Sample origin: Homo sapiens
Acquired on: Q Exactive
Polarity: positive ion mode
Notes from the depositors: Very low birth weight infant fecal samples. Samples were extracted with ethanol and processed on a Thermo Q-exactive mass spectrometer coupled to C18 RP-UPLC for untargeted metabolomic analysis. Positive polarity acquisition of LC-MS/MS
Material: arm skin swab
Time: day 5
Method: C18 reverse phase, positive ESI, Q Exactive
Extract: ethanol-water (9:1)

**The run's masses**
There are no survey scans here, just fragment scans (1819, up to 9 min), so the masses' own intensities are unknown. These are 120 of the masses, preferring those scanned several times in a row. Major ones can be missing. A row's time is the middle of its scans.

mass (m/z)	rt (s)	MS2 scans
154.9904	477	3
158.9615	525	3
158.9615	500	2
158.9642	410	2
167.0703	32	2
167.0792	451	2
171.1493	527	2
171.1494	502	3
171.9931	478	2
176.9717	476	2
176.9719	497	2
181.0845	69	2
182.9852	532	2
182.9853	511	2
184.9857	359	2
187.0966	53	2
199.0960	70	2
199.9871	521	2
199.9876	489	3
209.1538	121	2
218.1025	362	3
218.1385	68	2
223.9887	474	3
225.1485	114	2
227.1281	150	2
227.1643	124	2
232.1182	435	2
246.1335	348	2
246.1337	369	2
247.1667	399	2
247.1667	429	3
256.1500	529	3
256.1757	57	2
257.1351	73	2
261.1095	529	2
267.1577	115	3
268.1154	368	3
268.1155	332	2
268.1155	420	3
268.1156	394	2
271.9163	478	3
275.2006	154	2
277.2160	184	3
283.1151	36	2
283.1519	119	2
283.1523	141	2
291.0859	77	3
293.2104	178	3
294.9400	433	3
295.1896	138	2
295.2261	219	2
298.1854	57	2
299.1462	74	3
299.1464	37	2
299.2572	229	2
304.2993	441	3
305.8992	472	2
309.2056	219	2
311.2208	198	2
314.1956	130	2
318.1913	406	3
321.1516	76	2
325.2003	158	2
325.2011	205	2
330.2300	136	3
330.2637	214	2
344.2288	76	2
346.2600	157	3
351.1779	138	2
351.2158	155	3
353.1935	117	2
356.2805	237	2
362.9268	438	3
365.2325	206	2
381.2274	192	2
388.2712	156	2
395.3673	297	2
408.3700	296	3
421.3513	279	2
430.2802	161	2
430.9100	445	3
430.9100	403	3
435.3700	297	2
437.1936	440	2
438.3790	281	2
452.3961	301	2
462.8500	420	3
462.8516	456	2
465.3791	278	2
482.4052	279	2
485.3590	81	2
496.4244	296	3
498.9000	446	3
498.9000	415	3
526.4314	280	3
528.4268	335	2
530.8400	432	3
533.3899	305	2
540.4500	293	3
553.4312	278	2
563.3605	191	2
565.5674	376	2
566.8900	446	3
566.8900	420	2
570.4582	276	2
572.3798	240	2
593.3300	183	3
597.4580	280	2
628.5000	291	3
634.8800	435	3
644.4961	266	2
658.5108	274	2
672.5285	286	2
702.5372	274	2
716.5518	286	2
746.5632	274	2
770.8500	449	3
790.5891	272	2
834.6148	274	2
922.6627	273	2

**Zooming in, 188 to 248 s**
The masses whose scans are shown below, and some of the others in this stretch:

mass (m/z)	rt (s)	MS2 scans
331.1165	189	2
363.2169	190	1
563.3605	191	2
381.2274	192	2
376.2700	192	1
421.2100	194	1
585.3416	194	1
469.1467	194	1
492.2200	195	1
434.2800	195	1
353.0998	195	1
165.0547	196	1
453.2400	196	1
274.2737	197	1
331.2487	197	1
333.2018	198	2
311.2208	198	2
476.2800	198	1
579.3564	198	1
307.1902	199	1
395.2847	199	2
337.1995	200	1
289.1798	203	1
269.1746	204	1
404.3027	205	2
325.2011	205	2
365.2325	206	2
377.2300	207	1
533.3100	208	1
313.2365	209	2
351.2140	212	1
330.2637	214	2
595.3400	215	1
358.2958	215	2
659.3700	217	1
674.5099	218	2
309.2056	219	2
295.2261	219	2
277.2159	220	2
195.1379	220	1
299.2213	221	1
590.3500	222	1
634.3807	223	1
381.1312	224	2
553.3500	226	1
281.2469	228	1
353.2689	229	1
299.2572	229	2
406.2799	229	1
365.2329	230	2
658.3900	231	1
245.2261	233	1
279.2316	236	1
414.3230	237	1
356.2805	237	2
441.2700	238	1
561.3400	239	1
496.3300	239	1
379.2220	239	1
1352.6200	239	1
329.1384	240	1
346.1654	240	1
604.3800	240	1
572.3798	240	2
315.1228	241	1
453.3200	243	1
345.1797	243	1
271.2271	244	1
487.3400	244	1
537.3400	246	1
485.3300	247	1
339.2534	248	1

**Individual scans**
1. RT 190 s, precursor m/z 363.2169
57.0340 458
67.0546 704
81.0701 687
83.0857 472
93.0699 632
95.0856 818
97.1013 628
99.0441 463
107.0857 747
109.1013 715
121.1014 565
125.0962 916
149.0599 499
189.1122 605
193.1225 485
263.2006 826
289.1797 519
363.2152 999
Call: Ion formula C21H31O5+; adduct and structure open.
Peak formulas, by exact mass:
- 57.0340: C3H5O+
- 67.0546: C5H7+
- 81.0701: C6H9+
- 83.0857: C6H11+
- 93.0699: C7H9+
- 95.0856: C7H11+
- 97.1013: C7H13+
- 99.0441: C5H7O2+
- 107.0857: C8H11+
- 109.1013: C8H13+
- 125.0962: C8H13O+
- 149.0599: C9H9O2+
- 189.1122: C9H17O4+ (loss of C12H14O)
- 193.1225: C12H17O2+ (loss of C9H14O3)
- 263.2006: C17H27O2+ (loss of C4H4O3)
- 289.1797: C18H25O3+ (loss of C3H6O2)
- 363.2152: C21H31O5+ (precursor)

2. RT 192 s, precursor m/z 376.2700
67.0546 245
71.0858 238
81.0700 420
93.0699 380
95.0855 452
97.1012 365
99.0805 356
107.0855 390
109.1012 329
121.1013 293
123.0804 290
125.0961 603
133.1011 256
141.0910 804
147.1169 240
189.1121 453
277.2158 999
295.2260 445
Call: Ion formula C19H38NO6+; adduct and structure open. This ion alone may not settle the call.
Peak formulas, by exact mass:
- 67.0546: C5H7+
- 71.0858: C5H11+
- 81.0700: C6H9+
- 93.0699: C7H9+
- 95.0855: C7H11+
- 97.1012: C7H13+
- 99.0805: C6H11O+
- 107.0855: C8H11+
- 109.1012: C8H13+
- 123.0804: C8H11O+
- 125.0961: C8H13O+
- 133.1011: C10H13+
- 141.0910: C8H13O2+
- 147.1169: C11H15+
- 189.1121: C9H17O4+ (loss of C10H21NO2)
- 277.2158: C18H29O2+
- 295.2260: C18H31O3+

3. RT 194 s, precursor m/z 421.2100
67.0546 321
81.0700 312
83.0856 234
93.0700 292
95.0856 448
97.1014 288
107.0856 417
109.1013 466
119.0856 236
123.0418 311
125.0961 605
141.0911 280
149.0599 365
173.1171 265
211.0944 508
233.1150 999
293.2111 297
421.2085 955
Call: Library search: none. No formula scored well. Low-mass fragments fit 119.0856 C9H11+, 109.1013 C8H13+, 107.0856 C8H11+, 97.1014 C7H13+, 95.0856 C7H11+, 93.0700 C7H9+, 83.0856 C6H11+, 81.0700 C6H9+, 67.0546 C5H7+.

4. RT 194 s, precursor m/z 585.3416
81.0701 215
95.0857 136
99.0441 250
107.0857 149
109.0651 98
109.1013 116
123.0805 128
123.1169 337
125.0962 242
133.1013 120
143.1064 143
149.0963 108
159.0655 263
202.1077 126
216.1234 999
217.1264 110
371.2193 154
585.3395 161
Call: Tentative composition C34H49O8+. This ion alone may not settle the call.
Peak formulas, by exact mass:
- 81.0701: C6H9+
- 95.0857: C7H11+
- 99.0441: C5H7O2+
- 107.0857: C8H11+
- 109.0651: C7H9O+
- 109.1013: C8H13+
- 123.0805: C8H11O+
- 123.1169: C9H15+
- 125.0962: C8H13O+
- 133.1013: C10H13+
- 143.1064: C8H15O2+
- 149.0963: C10H13O+
- 159.0655: C7H11O4+
- 585.3395: C34H49O8+ (precursor)

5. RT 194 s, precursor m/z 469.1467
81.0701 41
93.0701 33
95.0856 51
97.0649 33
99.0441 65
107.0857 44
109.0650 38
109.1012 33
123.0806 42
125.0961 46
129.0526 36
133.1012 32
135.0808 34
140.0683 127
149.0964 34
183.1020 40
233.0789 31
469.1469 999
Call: Tentative composition C23H26NaO9+. This ion alone may not settle the call.
Peak formulas, by exact mass:
- 81.0701: C6H9+
- 93.0701: C7H9+
- 95.0856: C7H11+
- 97.0649: C6H9O+
- 99.0441: C5H7O2+
- 107.0857: C8H11+
- 109.0650: C7H9O+
- 109.1012: C8H13+
- 123.0806: C8H11O+
- 125.0961: C8H13O+
- 129.0526: C4H10NaO3+
- 133.1012: C10H13+
- 135.0808: C9H11O+
- 149.0964: C10H13O+
- 183.1020: C10H15O3+
- 233.0789: C11H14NaO4+
- 469.1469: C23H26NaO9+ (precursor)

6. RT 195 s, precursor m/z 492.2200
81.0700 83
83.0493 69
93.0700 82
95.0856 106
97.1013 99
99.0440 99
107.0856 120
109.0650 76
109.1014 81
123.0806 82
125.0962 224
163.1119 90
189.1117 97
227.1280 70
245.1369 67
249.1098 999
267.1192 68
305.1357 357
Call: Tentative composition C25H34NO9+. This scan alone may not settle the call.

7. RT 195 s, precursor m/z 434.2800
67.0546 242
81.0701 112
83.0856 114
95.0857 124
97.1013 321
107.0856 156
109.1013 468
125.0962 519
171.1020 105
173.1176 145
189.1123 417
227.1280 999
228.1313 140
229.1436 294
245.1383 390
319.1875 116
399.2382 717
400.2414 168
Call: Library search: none. No formula scored well. Low-mass fragments fit 171.1020 C9H15O3+, 109.1013 C8H13+, 107.0856 C8H11+, 97.1013 C7H13+, 95.0857 C7H11+, 83.0856 C6H11+, 81.0701 C6H9+, 67.0546 C5H7+.

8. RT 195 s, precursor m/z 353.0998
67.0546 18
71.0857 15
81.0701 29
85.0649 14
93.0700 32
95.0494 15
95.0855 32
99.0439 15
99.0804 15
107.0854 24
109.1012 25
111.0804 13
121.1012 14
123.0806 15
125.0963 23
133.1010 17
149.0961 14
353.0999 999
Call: C18H18NaO6+; most likely C18H18O6 as [M+Na]+. No structure assigned. This scan alone may not settle the call.
Peak formulas, by exact mass:
- 67.0546: C5H7+
- 71.0857: C5H11+
- 81.0701: C6H9+
- 85.0649: C5H9O+
- 93.0700: C7H9+
- 95.0494: C6H7O+
- 95.0855: C7H11+
- 99.0439: C5H7O2+
- 99.0804: C6H11O+
- 107.0854: C8H11+
- 109.1012: C8H13+
- 111.0804: C7H11O+
- 123.0806: C8H11O+
- 125.0963: C8H13O+
- 133.1010: C10H13+
- 149.0961: C10H13O+
- 353.0999: C18H18NaO6+ (precursor)

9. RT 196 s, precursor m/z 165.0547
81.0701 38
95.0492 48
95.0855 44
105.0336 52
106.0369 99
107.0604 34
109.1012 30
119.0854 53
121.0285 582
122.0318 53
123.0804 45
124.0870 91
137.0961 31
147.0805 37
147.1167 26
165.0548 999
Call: Tentative composition C9H9O3+.
Peak formulas, by exact mass:
- 81.0701: C6H9+ (loss of C3O3)
- 95.0492: C6H7O+ (loss of C3H2O2)
- 105.0336: C7H5O+ (loss of C2H4O2)
- 121.0285: C7H5O2+ (loss of C2H4O)
- 165.0548: C9H9O3+ (precursor)

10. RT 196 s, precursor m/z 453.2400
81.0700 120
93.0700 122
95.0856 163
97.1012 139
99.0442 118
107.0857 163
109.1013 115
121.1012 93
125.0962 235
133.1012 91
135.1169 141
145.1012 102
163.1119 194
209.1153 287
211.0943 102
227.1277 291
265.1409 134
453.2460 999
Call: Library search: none. No formula scored well. Low-mass fragments fit 145.1012 C11H13+, 135.1169 C10H15+, 133.1012 C10H13+, 109.1013 C8H13+, 107.0857 C8H11+, 97.1012 C7H13+, 95.0856 C7H11+, 93.0700 C7H9+, 81.0700 C6H9+.

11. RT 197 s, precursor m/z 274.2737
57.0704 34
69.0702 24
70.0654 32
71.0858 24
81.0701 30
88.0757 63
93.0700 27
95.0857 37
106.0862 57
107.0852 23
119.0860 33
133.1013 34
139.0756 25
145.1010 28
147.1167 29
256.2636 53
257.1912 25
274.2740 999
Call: Ion formula C16H36NO2+; adduct and structure open.
Peak formulas, by exact mass:
- 57.0704: C4H9+
- 69.0702: C5H9+
- 71.0858: C5H11+
- 81.0701: C6H9+
- 93.0700: C7H9+
- 95.0857: C7H11+
- 107.0852: C8H11+
- 256.2636: C16H34NO+ (loss of H2O)
- 274.2740: C16H36NO2+ (precursor)

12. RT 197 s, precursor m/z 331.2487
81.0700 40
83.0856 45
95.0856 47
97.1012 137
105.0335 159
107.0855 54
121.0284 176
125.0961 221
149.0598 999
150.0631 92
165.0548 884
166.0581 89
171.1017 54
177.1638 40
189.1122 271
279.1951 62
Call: C18H35O5+; most likely C18H34O5 as [M+H]+. No structure assigned.
Peak formulas, by exact mass:
- 81.0700: C6H9+
- 83.0856: C6H11+
- 95.0856: C7H11+
- 97.1012: C7H13+
- 105.0335: C7H5O+
- 107.0855: C8H11+
- 121.0284: C7H5O2+
- 125.0961: C8H13O+
- 149.0598: C9H9O2+
- 171.1017: C9H15O3+ (loss of C9H20O2)
- 177.1638: C13H21+
- 189.1122: C9H17O4+ (loss of C9H18O)
- 279.1951: C17H27O3+

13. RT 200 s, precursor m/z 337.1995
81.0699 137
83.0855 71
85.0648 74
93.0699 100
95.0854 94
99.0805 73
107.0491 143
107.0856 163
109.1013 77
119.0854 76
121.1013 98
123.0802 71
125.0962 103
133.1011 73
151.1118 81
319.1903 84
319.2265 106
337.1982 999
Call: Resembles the [M+H-H2O]+ spectrum of FA 18:3;O2 (m/z 293.2111); the precursor differs by +CO2. 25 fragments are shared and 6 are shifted. Ion formula C19H29O5+. The link is tentative.
Peak formulas, by exact mass:
- 81.0699: C6H9+
- 83.0855: C6H11+
- 85.0648: C5H9O+
- 93.0699: C7H9+
- 95.0854: C7H11+
- 107.0491: C7H7O+
- 107.0856: C8H11+
- 109.1013: C8H13+
- 119.0854: C9H11+
- 123.0802: C8H11O+
- 125.0962: C8H13O+
- 133.1011: C10H13+
- 151.1118: C10H15O+ (loss of C9H14O4)
- 319.1903: C19H27O4+ (loss of H2O)
- 337.1982: C19H29O5+ (precursor)

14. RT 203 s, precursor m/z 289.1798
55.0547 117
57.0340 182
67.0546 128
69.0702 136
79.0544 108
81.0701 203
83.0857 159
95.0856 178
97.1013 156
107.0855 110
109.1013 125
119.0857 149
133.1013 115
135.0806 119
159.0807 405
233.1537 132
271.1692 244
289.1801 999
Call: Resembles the [M+H-H2O]+ spectrum of FA 18:3;O2 (m/z 293.2111); the precursor differs by -H4. 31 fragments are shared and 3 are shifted. That gives C18H25O3+. The scaffold is a hypothesis.
Peak formulas, by exact mass:
- 55.0547: C4H7+
- 57.0340: C3H5O+
- 67.0546: C5H7+
- 69.0702: C5H9+
- 79.0544: C6H7+
- 81.0701: C6H9+
- 83.0857: C6H11+
- 95.0856: C7H11+ (loss of C11H14O3)
- 97.1013: C7H13+ (loss of C11H12O3)
- 107.0855: C8H11+ (loss of C10H14O3)
- 109.1013: C8H13+ (loss of C10H12O3)
- 119.0857: C9H11+ (loss of C9H14O3)
- 133.1013: C10H13+ (loss of C8H12O3)
- 135.0806: C9H11O+ (loss of C9H14O2)
- 159.0807: C11H11O+ (loss of C7H14O2)
- 271.1692: C18H23O2+ (loss of H2O)
- 289.1801: C18H25O3+ (precursor)

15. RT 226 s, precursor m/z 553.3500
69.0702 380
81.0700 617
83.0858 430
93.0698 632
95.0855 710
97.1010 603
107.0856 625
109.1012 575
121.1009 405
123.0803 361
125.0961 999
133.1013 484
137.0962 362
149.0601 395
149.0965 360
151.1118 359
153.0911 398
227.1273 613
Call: C34H49O6+; most likely C17H24O3 as [2M+H]+. No structure assigned. This ion alone may not settle the call.
Peak formulas, by exact mass:
- 69.0702: C5H9+
- 81.0700: C6H9+
- 83.0858: C6H11+
- 93.0698: C7H9+
- 95.0855: C7H11+
- 97.1010: C7H13+
- 107.0856: C8H11+
- 109.1012: C8H13+
- 123.0803: C8H11O+
- 125.0961: C8H13O+
- 133.1013: C10H13+
- 137.0962: C9H13O+
- 149.0601: C9H9O2+
- 149.0965: C10H13O+
- 151.1118: C10H15O+
- 153.0911: C9H13O2+
- 227.1273: C12H19O4+

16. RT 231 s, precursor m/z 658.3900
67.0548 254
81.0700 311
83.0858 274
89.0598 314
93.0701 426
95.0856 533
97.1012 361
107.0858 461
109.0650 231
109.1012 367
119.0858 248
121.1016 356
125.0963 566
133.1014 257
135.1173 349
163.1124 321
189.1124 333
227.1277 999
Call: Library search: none. No formula scored well. Low-mass fragments fit 163.1124 C11H15O+, 135.1173 C10H15+, 133.1014 C10H13+, 119.0858 C9H11+, 109.1012 C8H13+, 109.0650 C7H9O+, 107.0858 C8H11+, 97.1012 C7H13+, 95.0856 C7H11+, 93.0701 C7H9+, 89.0598 C4H9O2+, 83.0858 C6H11+, 81.0700 C6H9+, 67.0548 C5H7+. Often a marker: 89.0598 (polyethylene glycol unit); isomers are possible.

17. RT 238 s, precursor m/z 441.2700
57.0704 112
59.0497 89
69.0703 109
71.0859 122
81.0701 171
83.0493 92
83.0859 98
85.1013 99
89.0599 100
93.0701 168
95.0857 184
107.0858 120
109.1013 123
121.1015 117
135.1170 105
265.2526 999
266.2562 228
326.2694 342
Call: Tentative composition C20H41O10+. This ion alone may not settle the call.
Peak formulas, by exact mass:
- 57.0704: C4H9+
- 59.0497: C3H7O+
- 69.0703: C5H9+
- 71.0859: C5H11+
- 81.0701: C6H9+
- 83.0493: C5H7O+
- 83.0859: C6H11+
- 85.1013: C6H13+
- 89.0599: C4H9O2+
- 93.0701: C7H9+
- 95.0857: C7H11+
- 107.0858: C8H11+
- 109.1013: C8H13+
- 135.1170: C10H15+
- 265.2526: C18H33O+

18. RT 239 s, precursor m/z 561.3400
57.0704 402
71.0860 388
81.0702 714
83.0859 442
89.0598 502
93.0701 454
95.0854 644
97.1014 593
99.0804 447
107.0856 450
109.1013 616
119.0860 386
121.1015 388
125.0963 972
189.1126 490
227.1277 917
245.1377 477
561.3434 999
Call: C30H50NaO8+; most likely C30H50O8 as [M+Na]+. No structure assigned. This scan alone may not settle the call.
Peak formulas, by exact mass:
- 57.0704: C4H9+
- 71.0860: C5H11+
- 81.0702: C6H9+
- 83.0859: C6H11+
- 93.0701: C7H9+
- 95.0854: C7H11+
- 97.1014: C7H13+
- 99.0804: C6H11O+
- 107.0856: C8H11+
- 109.1013: C8H13+
- 119.0860: C9H11+
- 125.0963: C8H13O+
- 189.1126: C9H17O4+
- 227.1277: C12H19O4+
- 245.1377: C12H21O5+
- 561.3434: C30H50NaO8+ (precursor)

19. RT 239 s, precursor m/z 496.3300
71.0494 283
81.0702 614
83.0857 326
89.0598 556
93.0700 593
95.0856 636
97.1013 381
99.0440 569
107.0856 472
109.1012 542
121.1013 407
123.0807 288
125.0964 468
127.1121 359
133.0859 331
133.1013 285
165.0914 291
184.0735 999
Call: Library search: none. Formula candidates: C24H50NO7S+ 0.15. Low-mass fragments fit 133.1013 C10H13+, 127.1121 C8H15O+, 125.0964 C8H13O+, 123.0807 C8H11O+, 109.1012 C8H13+, 107.0856 C8H11+, 97.1013 C7H13+, 95.0856 C7H11+, 93.0700 C7H9+, 89.0598 C4H9O2+, 83.0857 C6H11+, 81.0702 C6H9+, 71.0494 C4H7O+. Often a marker: 89.0598 (polyethylene glycol unit); isomers are possible.

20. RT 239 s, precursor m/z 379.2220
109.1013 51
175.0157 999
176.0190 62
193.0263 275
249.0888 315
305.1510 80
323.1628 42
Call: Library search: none. No formula scored well. Low-mass fragments fit 109.1013 C8H13+.

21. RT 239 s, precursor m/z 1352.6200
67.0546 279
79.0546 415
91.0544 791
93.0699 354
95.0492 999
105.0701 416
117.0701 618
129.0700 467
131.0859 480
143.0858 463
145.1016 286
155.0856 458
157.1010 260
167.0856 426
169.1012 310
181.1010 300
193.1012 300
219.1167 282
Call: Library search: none. No formula scored well. Low-mass fragments fit 169.1012 C13H13+, 157.1010 C12H13+, 155.0856 C12H11+, 145.1016 C11H13+, 143.0858 C11H11+, 131.0859 C10H11+, 129.0700 C10H9+, 117.0701 C9H9+, 105.0701 C8H9+, 93.0699 C7H9+, 91.0544 C7H7+, 79.0546 C6H7+, 67.0546 C5H7+. Often a marker: 91.0544 (benzyl or tropylium); isomers are possible.

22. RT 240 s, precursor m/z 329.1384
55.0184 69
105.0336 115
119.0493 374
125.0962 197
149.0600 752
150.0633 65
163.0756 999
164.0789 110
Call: [M+H]+ of C19H20O5; best candidate, uncertain: 2-(2-benzoyloxyethoxy)ethyl 4-methylbenzoate, Cc1ccc(C(=O)OCCOCCOC(=O)c2ccccc2)cc1. Class: Benzene and substituted derivatives.
Peak formulas, by exact mass:
- 55.0184: C3H3O+
- 105.0336: C7H5O+
- 119.0493: C8H7O+
- 125.0962: C8H13O+
- 149.0600: C9H9O2+ (loss of C10H12O3)
- 163.0756: C10H11O2+ (loss of C9H10O3)
Possible structures for C19H20O5 [M+H]+ (probability):
- 60% 2-(2-benzoyloxyethoxy)ethyl 4-methylbenzoate, Cc1ccc(C(=O)OCCOCCOC(=O)c2ccccc2)cc1
- 40% other

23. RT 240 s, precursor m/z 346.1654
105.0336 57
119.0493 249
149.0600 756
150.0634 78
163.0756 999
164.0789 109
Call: Comes out with scan 22, and the two masses fit one molecule, C19H20O5, as [M+H]+ there and [M+NH4]+ here. Tentatively 2-(2-benzoyloxyethoxy)ethyl 4-methylbenzoate, Cc1ccc(C(=O)OCCOCCOC(=O)c2ccccc2)cc1 or a related isomer (C19H20O5, [M+NH4]+). Class: Benzene and substituted derivatives.
Peak formulas, by exact mass:
- 105.0336: C7H5O+
- 119.0493: C8H7O+
- 149.0600: C9H9O2+ (loss of C10H15NO3)
- 163.0756: C10H11O2+ (loss of C9H13NO3)
Possible structures for C19H20O5 [M+NH4]+ (probability):
- 39% 2-(2-benzoyloxyethoxy)ethyl 4-methylbenzoate, Cc1ccc(C(=O)OCCOCCOC(=O)c2ccccc2)cc1
- 4% Cc1cccc(C(=O)OCCOCCOC(=O)c2ccccc2)c1 (in silico)
- 57% other

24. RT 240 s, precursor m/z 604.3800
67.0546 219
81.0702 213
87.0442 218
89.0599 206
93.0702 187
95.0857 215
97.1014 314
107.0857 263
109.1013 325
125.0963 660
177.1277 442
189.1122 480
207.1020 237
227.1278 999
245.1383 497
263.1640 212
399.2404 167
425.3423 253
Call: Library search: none. Formula candidates: C32H55NNaO8+ 0.11. Low-mass fragments fit 125.0963 C8H13O+, 109.1013 C8H13+, 107.0857 C8H11+, 97.1014 C7H13+, 95.0857 C7H11+, 93.0702 C7H9+, 89.0599 C4H9O2+, 87.0442 C4H7O2+, 81.0702 C6H9+, 67.0546 C5H7+. Often a marker: 89.0599 (polyethylene glycol unit); isomers are possible.

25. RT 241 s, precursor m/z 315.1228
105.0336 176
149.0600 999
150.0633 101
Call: [M+H]+ of C18H18O5, probably Diethylene glycol dibenzoate, O=C(OCCOCCOC(=O)c1ccccc1)c1ccccc1.
Peak formulas, by exact mass:
- 105.0336: C7H5O+ benzoyl
- 149.0600: C9H9O2+ (piece *CCOC(=O)c1ccccc1)
Possible structures for C18H18O5 [M+H]+ (probability):
- 84% Diethylene glycol dibenzoate, O=C(OCCOCCOC(=O)c1ccccc1)c1ccccc1
- 16% other

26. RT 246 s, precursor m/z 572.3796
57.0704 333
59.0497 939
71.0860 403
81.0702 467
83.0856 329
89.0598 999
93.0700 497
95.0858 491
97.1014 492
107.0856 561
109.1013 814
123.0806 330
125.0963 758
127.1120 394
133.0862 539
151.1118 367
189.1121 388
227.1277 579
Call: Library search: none. Formula candidates: C30H54NO9+ 0.68. Under C30H54NO9+: fragments: 227.1277 C12H19O4+, 189.1121 C9H17O4+, 151.1118 C10H15O+, 133.0862 C6H13O3+, 127.1120 C8H15O+, 125.0963 C8H13O+, 123.0806 C8H11O+, 109.1013 C8H13+, 107.0856 C8H11+, 97.1014 C7H13+, 95.0858 C7H11+, 93.0700 C7H9+, 89.0598 C4H9O2+, 83.0856 C6H11+, 81.0702 C6H9+, 71.0860 C5H11+, 59.0497 C3H7O+, 57.0704 C4H9+.

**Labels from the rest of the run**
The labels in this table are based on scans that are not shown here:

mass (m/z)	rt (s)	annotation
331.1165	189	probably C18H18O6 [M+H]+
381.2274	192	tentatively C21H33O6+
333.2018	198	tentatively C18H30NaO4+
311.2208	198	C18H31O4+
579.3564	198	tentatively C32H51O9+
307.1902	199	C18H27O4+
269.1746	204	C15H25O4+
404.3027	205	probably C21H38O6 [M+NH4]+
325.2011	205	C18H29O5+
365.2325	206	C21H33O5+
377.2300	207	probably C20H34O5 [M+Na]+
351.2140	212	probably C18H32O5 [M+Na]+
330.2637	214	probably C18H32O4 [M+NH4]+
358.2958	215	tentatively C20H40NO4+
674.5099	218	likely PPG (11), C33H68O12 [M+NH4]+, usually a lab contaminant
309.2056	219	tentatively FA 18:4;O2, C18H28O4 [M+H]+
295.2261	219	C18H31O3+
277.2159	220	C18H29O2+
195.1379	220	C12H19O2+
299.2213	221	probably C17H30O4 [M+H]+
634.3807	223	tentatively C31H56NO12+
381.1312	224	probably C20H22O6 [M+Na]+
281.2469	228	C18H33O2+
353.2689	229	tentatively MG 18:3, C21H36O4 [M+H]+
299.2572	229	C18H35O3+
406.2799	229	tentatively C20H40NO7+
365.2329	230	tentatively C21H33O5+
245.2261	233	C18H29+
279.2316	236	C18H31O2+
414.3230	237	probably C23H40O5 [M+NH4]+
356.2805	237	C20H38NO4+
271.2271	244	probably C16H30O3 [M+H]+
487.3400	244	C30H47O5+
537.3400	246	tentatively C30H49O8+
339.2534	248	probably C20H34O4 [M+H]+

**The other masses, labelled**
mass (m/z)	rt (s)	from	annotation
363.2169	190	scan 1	C21H31O5+
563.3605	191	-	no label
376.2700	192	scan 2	probably C19H38NO6+
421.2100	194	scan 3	no label
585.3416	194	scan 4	tentatively C34H49O8+
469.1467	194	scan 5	tentatively C23H26NaO9+
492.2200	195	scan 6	tentatively C25H34NO9+
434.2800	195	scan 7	no label
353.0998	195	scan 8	probably C18H18O6 [M+Na]+
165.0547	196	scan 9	tentatively C9H9O3+
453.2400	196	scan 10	no label
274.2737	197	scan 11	C16H36NO2+
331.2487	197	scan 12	probably C18H34O5 [M+H]+
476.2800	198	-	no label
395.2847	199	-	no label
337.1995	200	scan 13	C19H29O5+
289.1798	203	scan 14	C18H25O3+
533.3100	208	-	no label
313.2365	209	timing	probably [M+H]+ of the molecule that gives 330.2637 (C18H32O4)
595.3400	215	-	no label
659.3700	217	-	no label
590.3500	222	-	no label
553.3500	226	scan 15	probably C17H24O3 [2M+H]+
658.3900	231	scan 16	no label
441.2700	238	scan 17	tentatively C20H41O10+
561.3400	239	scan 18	probably C30H50O8 [M+Na]+
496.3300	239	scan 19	no label
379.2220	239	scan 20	no label
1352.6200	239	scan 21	no label
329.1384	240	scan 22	tentatively 2-(2-benzoyloxyethoxy)ethyl 4-methylbenzoate, C19H20O5 [M+H]+, usually a lab contaminant
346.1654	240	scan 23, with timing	probably [M+NH4]+ of the molecule that gives 329.1384 (tentatively 2-(2-benzoyloxyethoxy)ethyl 4-methylbenzoate), usually a lab contaminant
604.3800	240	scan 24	no label
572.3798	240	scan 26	no label
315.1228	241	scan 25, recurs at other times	likely Diethylene glycol dibenzoate, C18H18O5 [M+H]+, usually a lab contaminant (perhaps background, or a peak's tail)
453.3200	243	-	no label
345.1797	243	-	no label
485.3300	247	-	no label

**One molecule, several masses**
- At 214 s, 2 masses probably come from one molecule, C18H32O4: 330.2637 [M+NH4]+ and 313.2365 [M+H]+.
- At 240 s, 2 masses probably come from one molecule, tentatively 2-(2-benzoyloxyethoxy)ethyl 4-methylbenzoate (C19H20O5), usually a lab contaminant: 329.1384 [M+H]+ and 346.1654 [M+NH4]+.